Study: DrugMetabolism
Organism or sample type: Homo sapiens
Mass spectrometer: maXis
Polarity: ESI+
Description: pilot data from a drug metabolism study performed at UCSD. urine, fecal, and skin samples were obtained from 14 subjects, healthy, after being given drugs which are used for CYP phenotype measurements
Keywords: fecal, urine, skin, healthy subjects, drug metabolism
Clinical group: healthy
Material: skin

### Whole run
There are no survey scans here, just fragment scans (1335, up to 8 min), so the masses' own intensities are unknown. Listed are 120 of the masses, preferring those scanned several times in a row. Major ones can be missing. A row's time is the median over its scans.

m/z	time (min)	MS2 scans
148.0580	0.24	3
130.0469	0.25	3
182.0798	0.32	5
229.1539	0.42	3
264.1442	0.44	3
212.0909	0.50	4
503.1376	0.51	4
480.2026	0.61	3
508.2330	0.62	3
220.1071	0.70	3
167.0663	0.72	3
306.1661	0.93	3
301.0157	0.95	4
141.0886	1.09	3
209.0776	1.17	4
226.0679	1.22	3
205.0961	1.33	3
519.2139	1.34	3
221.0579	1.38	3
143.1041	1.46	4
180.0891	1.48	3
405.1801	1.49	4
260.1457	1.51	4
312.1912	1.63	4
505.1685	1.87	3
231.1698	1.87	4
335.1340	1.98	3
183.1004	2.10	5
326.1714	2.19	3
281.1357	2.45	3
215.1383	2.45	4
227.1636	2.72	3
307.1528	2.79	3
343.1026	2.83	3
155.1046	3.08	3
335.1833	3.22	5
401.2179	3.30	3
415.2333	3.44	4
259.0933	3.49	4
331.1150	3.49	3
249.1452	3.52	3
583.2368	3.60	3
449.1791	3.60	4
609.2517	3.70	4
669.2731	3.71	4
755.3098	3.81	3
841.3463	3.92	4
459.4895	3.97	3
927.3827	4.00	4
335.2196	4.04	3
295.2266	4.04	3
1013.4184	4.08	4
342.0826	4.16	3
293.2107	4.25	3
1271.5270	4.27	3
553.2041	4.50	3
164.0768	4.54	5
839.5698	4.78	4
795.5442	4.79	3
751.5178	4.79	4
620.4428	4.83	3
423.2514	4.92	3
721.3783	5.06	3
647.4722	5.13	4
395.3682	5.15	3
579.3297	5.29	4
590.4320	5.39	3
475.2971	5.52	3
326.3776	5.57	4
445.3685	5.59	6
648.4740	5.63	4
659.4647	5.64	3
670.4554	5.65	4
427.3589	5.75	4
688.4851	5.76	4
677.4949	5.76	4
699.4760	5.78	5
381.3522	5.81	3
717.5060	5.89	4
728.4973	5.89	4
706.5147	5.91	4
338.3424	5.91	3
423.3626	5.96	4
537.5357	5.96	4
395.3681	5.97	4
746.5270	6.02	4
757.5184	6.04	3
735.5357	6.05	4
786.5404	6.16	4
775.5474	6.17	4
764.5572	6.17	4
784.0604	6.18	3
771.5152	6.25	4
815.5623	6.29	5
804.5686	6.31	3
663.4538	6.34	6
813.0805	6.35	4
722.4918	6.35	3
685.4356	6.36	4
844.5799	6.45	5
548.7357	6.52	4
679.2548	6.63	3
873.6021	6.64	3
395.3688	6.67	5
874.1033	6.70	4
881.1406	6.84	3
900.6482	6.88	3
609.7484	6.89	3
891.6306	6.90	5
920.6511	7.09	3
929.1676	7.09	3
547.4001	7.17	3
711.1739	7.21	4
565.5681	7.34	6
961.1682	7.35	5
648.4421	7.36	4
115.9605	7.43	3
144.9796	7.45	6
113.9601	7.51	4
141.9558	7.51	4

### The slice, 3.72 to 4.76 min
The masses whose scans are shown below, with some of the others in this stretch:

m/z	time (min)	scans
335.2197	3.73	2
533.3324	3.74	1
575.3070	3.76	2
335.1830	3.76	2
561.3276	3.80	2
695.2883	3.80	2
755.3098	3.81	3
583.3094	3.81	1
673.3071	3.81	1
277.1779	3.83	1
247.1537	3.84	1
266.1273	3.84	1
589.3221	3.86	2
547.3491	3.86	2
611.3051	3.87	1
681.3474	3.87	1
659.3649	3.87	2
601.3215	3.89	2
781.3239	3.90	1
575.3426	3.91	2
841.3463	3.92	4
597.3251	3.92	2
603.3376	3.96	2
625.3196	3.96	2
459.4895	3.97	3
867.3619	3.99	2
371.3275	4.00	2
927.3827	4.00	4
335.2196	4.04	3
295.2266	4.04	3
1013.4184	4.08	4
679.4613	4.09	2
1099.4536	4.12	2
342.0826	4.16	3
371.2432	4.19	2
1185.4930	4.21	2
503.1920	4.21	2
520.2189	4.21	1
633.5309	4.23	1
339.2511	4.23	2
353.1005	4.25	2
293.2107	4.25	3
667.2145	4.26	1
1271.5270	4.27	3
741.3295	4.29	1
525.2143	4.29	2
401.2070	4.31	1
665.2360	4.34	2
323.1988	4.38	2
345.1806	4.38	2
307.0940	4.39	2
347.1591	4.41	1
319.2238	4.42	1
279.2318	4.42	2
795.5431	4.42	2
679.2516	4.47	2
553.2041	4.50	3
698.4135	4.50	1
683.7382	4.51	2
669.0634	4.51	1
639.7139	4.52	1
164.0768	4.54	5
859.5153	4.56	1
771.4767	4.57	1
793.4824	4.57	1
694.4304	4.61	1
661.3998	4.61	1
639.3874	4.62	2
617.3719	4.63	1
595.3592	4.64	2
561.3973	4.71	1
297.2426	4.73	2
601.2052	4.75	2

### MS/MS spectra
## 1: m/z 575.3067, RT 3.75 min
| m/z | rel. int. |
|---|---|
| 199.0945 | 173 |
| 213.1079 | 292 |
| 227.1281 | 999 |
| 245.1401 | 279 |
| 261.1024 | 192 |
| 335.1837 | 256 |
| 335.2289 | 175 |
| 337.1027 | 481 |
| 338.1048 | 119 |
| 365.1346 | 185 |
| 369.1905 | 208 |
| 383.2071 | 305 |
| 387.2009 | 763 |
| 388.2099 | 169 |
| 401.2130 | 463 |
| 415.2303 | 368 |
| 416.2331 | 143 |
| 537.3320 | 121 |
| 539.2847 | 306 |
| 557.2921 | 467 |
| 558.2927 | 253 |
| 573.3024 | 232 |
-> Ion formula probably C28H47O12+.
Peak assignments: 557.2921: C28H45O11+ (H2O lost); 539.2847: C28H43O10+ (2 H2O lost); 415.2303: C21H35O8+; 401.2130: C20H33O8+; 387.2009: C19H31O8+; 383.2071: C20H31O7+; 369.1905: C19H29O7+; 335.1837: C19H27O5+; 227.1281: C12H19O4+; 199.0945: C10H15O4+

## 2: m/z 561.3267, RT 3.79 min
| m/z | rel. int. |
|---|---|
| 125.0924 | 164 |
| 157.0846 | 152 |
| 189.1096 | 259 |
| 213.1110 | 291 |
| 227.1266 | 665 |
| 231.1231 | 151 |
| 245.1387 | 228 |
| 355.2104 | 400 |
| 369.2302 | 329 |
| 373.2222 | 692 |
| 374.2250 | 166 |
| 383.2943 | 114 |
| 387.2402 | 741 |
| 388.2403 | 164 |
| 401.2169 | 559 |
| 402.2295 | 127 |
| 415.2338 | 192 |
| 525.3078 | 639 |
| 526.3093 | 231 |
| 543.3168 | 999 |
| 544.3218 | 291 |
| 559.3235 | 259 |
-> Ion formula probably C28H49O11+.
Peak assignments: 543.3168: C28H47O10+ (H2O lost); 525.3078: C28H45O9+ (2 H2O lost); 415.2338: C21H35O8+; 401.2169: C20H33O8+; 383.2943: C26H39O2+; 373.2222: C19H33O7+; 355.2104: C19H31O6+; 245.1387: C12H21O5+; 231.1231: C11H19O5+; 227.1266: C12H19O4+; 213.1110: C11H17O4+; 189.1096: C9H17O4+; 157.0846: C8H13O3+

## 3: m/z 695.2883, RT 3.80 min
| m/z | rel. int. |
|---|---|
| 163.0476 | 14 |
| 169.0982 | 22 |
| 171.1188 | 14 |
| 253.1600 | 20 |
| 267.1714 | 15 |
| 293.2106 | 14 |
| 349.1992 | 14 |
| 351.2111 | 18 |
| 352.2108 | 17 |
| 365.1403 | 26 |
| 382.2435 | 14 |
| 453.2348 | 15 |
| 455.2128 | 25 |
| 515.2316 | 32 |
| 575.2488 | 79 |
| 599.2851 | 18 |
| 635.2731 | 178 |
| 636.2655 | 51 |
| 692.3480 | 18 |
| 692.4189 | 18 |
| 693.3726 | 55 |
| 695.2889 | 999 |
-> Ion formula probably C32H48NaO15+. A better scan would help confirm this.
Peak assignments: 695.2889: C32H48NaO15+ (precursor); 635.2731: C32H43O13+; 455.2128: C19H35O12+; 293.2106: C18H29O3+; 253.1600: C18H21O+

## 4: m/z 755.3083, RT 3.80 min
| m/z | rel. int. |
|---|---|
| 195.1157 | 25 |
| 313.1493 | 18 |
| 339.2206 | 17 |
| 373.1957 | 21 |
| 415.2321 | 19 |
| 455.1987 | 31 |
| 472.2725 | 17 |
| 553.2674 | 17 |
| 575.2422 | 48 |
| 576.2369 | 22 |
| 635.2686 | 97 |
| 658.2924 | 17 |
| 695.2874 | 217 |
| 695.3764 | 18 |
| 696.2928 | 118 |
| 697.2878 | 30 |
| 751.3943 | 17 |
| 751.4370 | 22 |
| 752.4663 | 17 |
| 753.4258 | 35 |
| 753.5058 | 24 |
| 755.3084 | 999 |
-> Ion formula probably C34H52NaO17+.
Peak assignments: 755.3084: C34H52NaO17+ (precursor); 575.2422: C28H40NaO11+; 455.1987: C24H32NaO7+; 313.1493: C12H25O9+; 195.1157: C15H15+

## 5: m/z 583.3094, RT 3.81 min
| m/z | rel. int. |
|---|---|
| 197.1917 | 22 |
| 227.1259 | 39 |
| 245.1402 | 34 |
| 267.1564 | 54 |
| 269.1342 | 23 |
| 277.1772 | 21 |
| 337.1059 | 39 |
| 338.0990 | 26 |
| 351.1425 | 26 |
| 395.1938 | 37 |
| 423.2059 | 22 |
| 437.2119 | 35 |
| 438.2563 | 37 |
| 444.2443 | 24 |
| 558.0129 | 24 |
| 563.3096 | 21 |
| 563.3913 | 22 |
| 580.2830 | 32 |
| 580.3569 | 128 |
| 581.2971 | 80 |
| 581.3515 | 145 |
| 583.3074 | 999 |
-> Ion formula probably C28H48NaO11+. This ion alone may not settle the call.

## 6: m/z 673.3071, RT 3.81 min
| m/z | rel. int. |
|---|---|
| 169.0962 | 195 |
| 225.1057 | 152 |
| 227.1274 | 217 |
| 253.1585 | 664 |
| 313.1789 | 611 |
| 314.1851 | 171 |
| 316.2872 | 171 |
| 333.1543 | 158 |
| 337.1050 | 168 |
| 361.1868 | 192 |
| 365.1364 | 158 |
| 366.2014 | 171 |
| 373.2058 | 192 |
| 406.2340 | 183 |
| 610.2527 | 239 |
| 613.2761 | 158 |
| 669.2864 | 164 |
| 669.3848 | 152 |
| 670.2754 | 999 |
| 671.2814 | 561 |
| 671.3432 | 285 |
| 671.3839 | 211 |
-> Ion formula probably C32H49O15+. This ion alone may not settle the call.

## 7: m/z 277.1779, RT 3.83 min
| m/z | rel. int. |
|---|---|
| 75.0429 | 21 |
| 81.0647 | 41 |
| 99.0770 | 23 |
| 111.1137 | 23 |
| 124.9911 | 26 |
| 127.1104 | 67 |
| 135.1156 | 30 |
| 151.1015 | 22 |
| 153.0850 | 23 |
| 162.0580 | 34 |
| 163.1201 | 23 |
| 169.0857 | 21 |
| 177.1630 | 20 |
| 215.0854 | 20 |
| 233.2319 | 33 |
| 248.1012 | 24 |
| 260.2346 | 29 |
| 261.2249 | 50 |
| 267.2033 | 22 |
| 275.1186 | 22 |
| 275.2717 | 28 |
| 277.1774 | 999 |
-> Ion formula probably C15H26NaO3+. A better scan would help confirm this.

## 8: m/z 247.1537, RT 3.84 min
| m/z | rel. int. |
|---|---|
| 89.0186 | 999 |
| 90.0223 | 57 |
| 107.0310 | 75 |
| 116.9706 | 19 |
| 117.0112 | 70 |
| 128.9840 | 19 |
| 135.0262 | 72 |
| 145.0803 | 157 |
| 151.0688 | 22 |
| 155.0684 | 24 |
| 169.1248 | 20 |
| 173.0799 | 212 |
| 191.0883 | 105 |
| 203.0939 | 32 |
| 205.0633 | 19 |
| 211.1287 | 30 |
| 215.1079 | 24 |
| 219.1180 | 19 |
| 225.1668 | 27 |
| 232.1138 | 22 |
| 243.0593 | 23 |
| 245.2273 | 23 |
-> Ion formula probably C12H23O5+. A better scan would help confirm this. Much of the strong signal is not assigned to this ion.

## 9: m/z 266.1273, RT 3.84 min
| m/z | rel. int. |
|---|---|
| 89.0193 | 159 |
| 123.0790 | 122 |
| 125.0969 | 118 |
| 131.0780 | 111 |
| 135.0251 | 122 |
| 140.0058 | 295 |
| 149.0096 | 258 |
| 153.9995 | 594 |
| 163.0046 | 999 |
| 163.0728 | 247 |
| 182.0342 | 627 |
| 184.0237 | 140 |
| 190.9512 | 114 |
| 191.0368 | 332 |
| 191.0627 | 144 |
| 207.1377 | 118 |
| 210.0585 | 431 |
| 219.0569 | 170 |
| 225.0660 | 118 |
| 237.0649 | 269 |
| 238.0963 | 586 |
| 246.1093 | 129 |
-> Losses from the precursor: C2H4 to 238.0963. Fragments with one fitting formula: 125.0969 C8H13O+.

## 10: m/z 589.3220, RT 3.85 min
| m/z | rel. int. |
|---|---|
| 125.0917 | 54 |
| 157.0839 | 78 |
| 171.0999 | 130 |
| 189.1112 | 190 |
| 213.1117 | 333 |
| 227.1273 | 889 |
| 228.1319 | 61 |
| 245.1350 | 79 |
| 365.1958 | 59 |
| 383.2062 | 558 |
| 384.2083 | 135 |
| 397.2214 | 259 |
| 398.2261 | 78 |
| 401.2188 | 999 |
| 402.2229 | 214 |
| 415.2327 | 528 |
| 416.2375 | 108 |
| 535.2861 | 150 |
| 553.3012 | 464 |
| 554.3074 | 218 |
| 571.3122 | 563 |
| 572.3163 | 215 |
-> Ion formula probably C29H49O12+.
Peak assignments: 571.3122: C29H47O11+ (H2O lost); 553.3012: C29H45O10+ (2 H2O lost); 535.2861: C29H43O9+ (3 H2O lost); 415.2327: C21H35O8+; 401.2188: C20H33O8+; 397.2214: C21H33O7+; 383.2062: C20H31O7+; 365.1958: C20H29O6+; 245.1350: C12H21O5+; 227.1273: C12H19O4+; 213.1117: C11H17O4+; 189.1112: C9H17O4+; 171.0999: C9H15O3+; 157.0839: C8H13O3+

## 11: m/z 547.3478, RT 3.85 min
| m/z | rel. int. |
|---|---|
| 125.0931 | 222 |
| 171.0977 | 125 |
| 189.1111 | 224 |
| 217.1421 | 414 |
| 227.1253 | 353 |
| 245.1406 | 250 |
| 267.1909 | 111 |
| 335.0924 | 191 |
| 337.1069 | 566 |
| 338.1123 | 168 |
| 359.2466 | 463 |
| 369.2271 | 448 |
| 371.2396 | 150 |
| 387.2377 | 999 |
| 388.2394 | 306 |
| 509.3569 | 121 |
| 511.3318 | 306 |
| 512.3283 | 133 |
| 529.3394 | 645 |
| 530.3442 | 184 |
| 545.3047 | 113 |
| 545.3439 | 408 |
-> Losses from the precursor: H2O to 529.3394. Ranked ion formulas (unconfirmed): C29H47N4O6+ 0.14.

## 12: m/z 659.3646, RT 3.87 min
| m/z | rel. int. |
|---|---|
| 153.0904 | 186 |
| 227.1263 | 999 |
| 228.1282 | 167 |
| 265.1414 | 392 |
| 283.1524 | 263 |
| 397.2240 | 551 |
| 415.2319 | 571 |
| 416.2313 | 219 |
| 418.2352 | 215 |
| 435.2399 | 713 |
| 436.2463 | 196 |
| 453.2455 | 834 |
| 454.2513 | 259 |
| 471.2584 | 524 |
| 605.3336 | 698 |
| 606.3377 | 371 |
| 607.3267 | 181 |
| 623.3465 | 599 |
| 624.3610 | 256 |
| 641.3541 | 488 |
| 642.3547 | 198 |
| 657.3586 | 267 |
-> Ion formula probably C33H55O13+. A better scan would help confirm this.
Peak assignments: 641.3541: C33H53O12+ (H2O lost); 623.3465: C33H51O11+ (2 H2O lost); 607.3267: C29H51O13+ (C4H4 lost); 605.3336: C33H49O10+ (3 H2O lost); 471.2584: C24H39O9+; 453.2455: C24H37O8+; 435.2399: C24H35O7+; 415.2319: C21H35O8+; 397.2240: C21H33O7+; 283.1524: C15H23O5+; 265.1414: C15H21O4+; 227.1263: C12H19O4+; 153.0904: C9H13O2+

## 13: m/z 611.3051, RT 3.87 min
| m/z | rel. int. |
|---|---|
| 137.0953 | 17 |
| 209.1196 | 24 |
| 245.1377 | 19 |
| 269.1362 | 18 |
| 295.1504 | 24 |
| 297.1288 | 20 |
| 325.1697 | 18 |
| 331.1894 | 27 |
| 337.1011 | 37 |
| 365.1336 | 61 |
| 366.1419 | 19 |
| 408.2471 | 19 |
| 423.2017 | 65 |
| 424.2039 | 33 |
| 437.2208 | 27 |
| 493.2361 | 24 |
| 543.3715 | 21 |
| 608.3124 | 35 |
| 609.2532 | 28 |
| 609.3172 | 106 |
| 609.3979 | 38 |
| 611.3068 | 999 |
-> Ion formula C29H48NaO12+; adduct and structure open. Class: Glycerolipids. This ion alone may not settle the call.
Peak assignments: 611.3068: C29H48NaO12+ (precursor); 423.2017: C22H31O8+; 245.1377: C12H21O5+; 137.0953: C9H13O+

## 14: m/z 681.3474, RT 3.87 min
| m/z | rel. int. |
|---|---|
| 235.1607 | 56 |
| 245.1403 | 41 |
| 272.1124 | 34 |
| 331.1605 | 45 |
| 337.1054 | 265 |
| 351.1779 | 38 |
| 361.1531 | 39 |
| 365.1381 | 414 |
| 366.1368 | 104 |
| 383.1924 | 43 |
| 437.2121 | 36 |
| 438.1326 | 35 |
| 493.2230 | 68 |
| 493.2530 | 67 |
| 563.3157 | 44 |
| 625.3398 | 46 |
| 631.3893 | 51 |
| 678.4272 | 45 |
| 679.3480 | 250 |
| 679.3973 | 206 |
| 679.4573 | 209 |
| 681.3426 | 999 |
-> Ion formula probably C33H54NaO13+. This ion alone may not settle the call.
Peak assignments: 681.3426: C33H54NaO13+ (precursor); 493.2530: C30H37O6+; 383.1924: C16H31O10+; 331.1605: C12H27O10+

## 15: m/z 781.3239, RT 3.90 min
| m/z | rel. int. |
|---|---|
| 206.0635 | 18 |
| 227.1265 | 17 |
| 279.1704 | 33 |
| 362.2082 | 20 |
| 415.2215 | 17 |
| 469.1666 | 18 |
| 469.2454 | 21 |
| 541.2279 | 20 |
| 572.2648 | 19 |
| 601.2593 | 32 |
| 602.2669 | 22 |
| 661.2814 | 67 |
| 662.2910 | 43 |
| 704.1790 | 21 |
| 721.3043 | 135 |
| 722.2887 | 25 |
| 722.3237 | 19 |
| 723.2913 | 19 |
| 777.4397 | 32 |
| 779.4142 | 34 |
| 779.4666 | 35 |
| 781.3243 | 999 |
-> Ion formula probably C36H54NaO17+.
Peak assignments: 781.3243: C36H54NaO17+ (precursor); 601.2593: C30H42NaO11+; 469.2454: C24H37O9+

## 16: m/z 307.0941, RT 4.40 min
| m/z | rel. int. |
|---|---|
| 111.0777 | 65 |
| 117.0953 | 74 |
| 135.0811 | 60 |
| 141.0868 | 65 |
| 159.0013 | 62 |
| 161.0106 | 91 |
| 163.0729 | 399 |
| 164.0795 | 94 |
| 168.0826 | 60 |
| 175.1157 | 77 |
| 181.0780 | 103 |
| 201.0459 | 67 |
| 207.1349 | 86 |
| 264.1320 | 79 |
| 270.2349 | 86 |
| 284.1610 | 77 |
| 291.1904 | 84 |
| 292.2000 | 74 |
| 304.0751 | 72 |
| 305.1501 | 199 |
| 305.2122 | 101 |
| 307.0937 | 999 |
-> Ion formula probably C17H16NaO4+. A better scan would help confirm this.

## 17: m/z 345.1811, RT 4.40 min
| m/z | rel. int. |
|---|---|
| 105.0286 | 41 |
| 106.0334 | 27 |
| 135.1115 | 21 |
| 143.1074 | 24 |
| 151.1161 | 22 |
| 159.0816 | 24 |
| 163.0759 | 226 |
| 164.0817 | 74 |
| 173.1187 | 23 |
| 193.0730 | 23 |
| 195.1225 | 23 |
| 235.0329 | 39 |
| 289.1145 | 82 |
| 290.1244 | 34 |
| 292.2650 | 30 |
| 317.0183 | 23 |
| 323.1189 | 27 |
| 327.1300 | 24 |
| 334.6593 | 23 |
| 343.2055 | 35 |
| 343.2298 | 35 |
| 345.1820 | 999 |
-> Ion formula probably C19H25N2O4+. A better scan would help confirm this.
Peak assignments: 345.1820: C19H25N2O4+ (precursor); 289.1145: C15H17N2O4+ (C4H8 lost); 163.0759: C10H11O2+; 143.1074: C8H15O2+; 135.1115: C5H15N2O2+; 105.0286: C2H5N2O3+

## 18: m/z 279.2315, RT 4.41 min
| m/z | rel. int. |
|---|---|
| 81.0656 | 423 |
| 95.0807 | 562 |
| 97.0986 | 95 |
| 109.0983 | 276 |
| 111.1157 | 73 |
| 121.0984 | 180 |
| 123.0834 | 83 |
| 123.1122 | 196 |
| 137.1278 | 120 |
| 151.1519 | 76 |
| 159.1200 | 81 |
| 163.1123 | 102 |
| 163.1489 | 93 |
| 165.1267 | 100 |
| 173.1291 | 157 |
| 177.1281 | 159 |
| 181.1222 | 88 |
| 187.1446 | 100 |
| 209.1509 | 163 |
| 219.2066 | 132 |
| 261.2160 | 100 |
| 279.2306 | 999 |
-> Ion formula C18H31O2+; adduct and structure open. Much of the strong signal is not assigned to this ion.

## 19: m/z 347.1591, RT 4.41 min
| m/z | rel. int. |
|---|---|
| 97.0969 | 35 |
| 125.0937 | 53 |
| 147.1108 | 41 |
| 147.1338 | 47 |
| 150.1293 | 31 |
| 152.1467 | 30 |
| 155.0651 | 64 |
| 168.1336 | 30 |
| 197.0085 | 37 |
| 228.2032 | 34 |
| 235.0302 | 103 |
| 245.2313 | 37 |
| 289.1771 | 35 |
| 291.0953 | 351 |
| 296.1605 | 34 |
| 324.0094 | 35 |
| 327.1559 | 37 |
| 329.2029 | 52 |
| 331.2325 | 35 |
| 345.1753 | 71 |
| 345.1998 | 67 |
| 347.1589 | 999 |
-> Ion formula probably C14H29NaO6P+. A better scan would help confirm this.

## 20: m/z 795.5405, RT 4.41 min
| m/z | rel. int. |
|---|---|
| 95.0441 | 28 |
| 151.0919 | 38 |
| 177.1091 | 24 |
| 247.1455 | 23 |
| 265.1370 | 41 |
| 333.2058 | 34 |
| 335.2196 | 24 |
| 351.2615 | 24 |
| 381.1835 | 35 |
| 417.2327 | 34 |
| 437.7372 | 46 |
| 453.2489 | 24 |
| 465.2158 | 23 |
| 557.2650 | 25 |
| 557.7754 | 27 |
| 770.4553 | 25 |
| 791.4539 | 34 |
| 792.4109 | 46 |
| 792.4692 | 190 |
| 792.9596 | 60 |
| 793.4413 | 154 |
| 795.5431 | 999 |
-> Ion formula probably C39H80NaO14+. This ion alone may not settle the call.

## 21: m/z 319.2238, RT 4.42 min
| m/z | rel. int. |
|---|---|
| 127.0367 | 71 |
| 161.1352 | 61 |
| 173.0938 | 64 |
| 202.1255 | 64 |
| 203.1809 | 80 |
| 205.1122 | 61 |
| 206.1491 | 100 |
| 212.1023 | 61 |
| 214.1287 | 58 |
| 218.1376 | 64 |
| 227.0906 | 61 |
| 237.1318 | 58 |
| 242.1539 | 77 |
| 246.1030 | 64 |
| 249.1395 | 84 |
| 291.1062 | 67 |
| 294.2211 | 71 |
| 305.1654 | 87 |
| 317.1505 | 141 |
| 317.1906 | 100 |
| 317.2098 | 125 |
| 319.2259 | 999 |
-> Ion formula probably C20H31O3+. A better scan would help confirm this.

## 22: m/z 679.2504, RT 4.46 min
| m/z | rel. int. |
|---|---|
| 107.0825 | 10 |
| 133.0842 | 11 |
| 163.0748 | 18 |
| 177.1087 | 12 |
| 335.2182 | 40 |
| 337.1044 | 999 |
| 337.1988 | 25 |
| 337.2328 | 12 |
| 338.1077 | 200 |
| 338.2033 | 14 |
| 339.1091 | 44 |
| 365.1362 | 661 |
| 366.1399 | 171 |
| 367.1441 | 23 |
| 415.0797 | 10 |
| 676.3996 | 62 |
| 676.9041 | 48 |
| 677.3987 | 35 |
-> Ranked ion formulas (unconfirmed): C40H39O10+ 0.15.

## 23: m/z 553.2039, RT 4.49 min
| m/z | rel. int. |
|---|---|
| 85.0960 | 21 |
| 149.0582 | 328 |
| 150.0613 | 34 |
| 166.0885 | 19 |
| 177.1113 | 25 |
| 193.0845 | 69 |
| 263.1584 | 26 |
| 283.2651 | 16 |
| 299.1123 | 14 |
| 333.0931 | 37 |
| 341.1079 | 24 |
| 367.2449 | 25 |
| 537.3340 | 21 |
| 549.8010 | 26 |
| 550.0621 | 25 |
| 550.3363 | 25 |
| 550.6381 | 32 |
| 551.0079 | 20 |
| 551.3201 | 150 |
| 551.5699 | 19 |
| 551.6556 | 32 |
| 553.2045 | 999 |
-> Ion formula probably C30H31O10+. What was isolated is the M+2 isotope of that ion.

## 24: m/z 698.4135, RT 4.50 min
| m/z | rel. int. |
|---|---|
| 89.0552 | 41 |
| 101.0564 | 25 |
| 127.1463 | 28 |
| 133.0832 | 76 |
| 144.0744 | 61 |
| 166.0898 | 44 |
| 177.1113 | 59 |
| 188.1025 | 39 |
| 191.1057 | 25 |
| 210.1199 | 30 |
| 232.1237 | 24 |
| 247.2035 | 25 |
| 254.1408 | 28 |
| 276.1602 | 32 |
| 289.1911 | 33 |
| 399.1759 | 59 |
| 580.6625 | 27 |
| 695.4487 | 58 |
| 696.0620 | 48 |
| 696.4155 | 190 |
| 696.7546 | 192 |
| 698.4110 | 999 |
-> Fragments with one fitting formula: 144.0744 C5H10N3O2+, 127.1463 C9H19+.

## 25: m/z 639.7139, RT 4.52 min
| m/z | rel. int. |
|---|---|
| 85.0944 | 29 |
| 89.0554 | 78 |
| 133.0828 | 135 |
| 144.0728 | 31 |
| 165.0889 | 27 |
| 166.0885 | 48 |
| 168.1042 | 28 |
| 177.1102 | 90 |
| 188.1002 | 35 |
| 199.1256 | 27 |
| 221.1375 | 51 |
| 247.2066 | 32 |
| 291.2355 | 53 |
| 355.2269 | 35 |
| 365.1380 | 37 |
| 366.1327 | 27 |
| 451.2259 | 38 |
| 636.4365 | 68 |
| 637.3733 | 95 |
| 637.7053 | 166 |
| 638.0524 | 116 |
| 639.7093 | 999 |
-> Not annotated.

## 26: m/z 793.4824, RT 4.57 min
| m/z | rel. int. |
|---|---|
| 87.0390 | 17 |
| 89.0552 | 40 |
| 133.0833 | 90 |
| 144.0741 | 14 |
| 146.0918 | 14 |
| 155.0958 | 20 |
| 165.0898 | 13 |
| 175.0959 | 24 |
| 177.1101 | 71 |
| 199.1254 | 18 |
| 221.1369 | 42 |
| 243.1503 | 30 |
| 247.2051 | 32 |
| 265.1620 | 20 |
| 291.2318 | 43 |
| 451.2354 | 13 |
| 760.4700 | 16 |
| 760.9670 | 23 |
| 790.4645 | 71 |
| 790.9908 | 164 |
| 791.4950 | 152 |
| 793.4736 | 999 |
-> Ion formula probably C36H73O18+.

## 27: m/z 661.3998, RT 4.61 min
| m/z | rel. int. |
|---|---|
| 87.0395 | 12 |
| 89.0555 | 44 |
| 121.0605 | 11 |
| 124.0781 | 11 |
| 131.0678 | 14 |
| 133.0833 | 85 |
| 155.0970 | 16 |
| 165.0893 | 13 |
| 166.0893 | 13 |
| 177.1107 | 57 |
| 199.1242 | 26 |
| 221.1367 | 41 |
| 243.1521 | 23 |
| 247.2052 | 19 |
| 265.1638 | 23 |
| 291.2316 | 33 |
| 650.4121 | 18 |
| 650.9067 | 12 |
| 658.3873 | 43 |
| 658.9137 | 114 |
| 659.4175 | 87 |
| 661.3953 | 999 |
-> Ion formula probably C30H61O15+.

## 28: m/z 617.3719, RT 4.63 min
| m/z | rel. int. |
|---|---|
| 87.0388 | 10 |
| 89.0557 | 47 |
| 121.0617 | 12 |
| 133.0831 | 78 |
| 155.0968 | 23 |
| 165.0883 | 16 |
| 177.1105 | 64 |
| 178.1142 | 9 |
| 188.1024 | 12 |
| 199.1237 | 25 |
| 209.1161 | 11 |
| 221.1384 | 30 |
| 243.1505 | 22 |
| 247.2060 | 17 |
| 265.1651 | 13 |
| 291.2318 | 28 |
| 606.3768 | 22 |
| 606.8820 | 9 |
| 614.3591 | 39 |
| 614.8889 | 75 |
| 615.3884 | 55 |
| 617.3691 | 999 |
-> Ion formula probably C28H57O14+. A better scan would help confirm this.

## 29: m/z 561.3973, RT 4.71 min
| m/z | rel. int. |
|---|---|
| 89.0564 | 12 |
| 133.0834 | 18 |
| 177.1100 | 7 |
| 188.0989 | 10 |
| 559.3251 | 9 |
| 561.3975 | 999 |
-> Ion formula probably C28H58NaO9+. A better scan would help confirm this.

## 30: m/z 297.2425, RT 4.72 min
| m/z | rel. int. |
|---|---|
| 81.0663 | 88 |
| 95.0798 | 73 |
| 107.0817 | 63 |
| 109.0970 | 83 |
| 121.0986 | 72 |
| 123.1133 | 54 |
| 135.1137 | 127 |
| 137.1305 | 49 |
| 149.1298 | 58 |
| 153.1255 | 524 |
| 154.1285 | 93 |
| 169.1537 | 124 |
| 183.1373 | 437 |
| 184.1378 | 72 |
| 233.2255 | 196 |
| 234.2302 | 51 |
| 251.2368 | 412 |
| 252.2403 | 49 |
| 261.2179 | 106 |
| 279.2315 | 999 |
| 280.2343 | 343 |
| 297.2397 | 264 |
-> Likely formula C18H32O3 ([M+H]+, ion C18H33O3+).
Peak assignments: 297.2397: C18H33O3+ (precursor); 279.2315: C18H31O2+ (H2O lost); 261.2179: C18H29O+ (2 H2O lost); 251.2368: C17H31O+ (CH2O2 lost); 233.2255: C17H29+ (CH2O2 + H2O lost); 183.1373: C11H19O2+; 153.1255: C10H17O+; 137.1305: C10H17+

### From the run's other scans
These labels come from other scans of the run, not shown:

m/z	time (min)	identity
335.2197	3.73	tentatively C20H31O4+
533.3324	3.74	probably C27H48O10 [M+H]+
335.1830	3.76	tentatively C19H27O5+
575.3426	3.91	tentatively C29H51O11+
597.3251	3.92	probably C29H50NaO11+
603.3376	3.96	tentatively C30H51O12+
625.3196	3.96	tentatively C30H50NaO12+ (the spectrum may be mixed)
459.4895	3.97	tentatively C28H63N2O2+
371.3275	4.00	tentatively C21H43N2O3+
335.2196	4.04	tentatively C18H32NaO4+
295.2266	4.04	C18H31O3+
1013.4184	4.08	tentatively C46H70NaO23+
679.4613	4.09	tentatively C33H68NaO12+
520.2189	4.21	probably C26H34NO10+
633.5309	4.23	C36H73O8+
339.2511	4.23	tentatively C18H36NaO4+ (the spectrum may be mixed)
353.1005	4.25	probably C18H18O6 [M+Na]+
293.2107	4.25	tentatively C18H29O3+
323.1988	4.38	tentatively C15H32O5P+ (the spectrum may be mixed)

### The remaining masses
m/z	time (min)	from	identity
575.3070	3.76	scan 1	tentatively C28H47O12+
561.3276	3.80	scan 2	tentatively C28H49O11+
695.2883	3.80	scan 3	tentatively C32H48NaO15+
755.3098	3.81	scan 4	tentatively C34H52NaO17+
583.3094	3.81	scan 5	tentatively C28H48NaO11+
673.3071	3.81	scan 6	tentatively C32H49O15+
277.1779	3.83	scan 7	tentatively C15H26NaO3+
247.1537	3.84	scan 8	tentatively C12H23O5+ (the spectrum may be mixed)
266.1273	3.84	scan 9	no label
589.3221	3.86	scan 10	tentatively C29H49O12+
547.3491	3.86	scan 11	no label
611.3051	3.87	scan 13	probably C29H48NaO12+
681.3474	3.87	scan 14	tentatively C33H54NaO13+
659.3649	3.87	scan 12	tentatively C33H55O13+
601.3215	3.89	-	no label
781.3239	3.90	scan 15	tentatively C36H54NaO17+
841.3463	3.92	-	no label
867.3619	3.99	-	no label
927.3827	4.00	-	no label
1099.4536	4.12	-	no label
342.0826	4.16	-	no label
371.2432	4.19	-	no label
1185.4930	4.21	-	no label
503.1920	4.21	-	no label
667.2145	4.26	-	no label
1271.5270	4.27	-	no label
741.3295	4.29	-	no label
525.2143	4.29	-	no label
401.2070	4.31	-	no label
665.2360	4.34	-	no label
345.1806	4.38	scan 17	tentatively C19H25N2O4+
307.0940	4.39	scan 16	tentatively C17H16NaO4+
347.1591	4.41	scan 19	tentatively C14H29NaO6P+
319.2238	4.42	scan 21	tentatively C20H31O3+
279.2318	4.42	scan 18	probably C18H31O2+ (the spectrum may be mixed)
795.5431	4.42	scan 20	tentatively C39H80NaO14+
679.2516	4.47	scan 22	no label
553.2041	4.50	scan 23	perhaps an isotope peak of C30H31O10+
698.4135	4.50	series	likely a PEG-type polymer or detergent, in a series 44.026 Da apart in neutral mass
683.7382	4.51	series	likely a PEG-type polymer or detergent, in a series 44.026 Da apart in neutral mass
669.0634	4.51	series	likely a PEG-type polymer or detergent, in a series 44.026 Da apart in neutral mass
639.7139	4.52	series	likely a PEG-type polymer or detergent, in a series 44.026 Da apart in neutral mass
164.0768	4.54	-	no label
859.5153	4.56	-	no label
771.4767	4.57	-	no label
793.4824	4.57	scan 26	tentatively C36H73O18+
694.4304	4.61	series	likely a PEG-type polymer or detergent, in a series 44.026 Da apart in neutral mass
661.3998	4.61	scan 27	tentatively C30H61O15+, in a PEG-type series, so probably a contaminant
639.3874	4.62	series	likely a PEG-type polymer or detergent, in a series 44.026 Da apart in neutral mass
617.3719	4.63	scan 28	tentatively C28H57O14+, in a PEG-type series, so probably a contaminant
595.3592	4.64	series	likely a PEG-type polymer or detergent, in a series 44.026 Da apart in neutral mass
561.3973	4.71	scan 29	tentatively C28H58NaO9+
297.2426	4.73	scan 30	probably C18H32O3 [M+H]+
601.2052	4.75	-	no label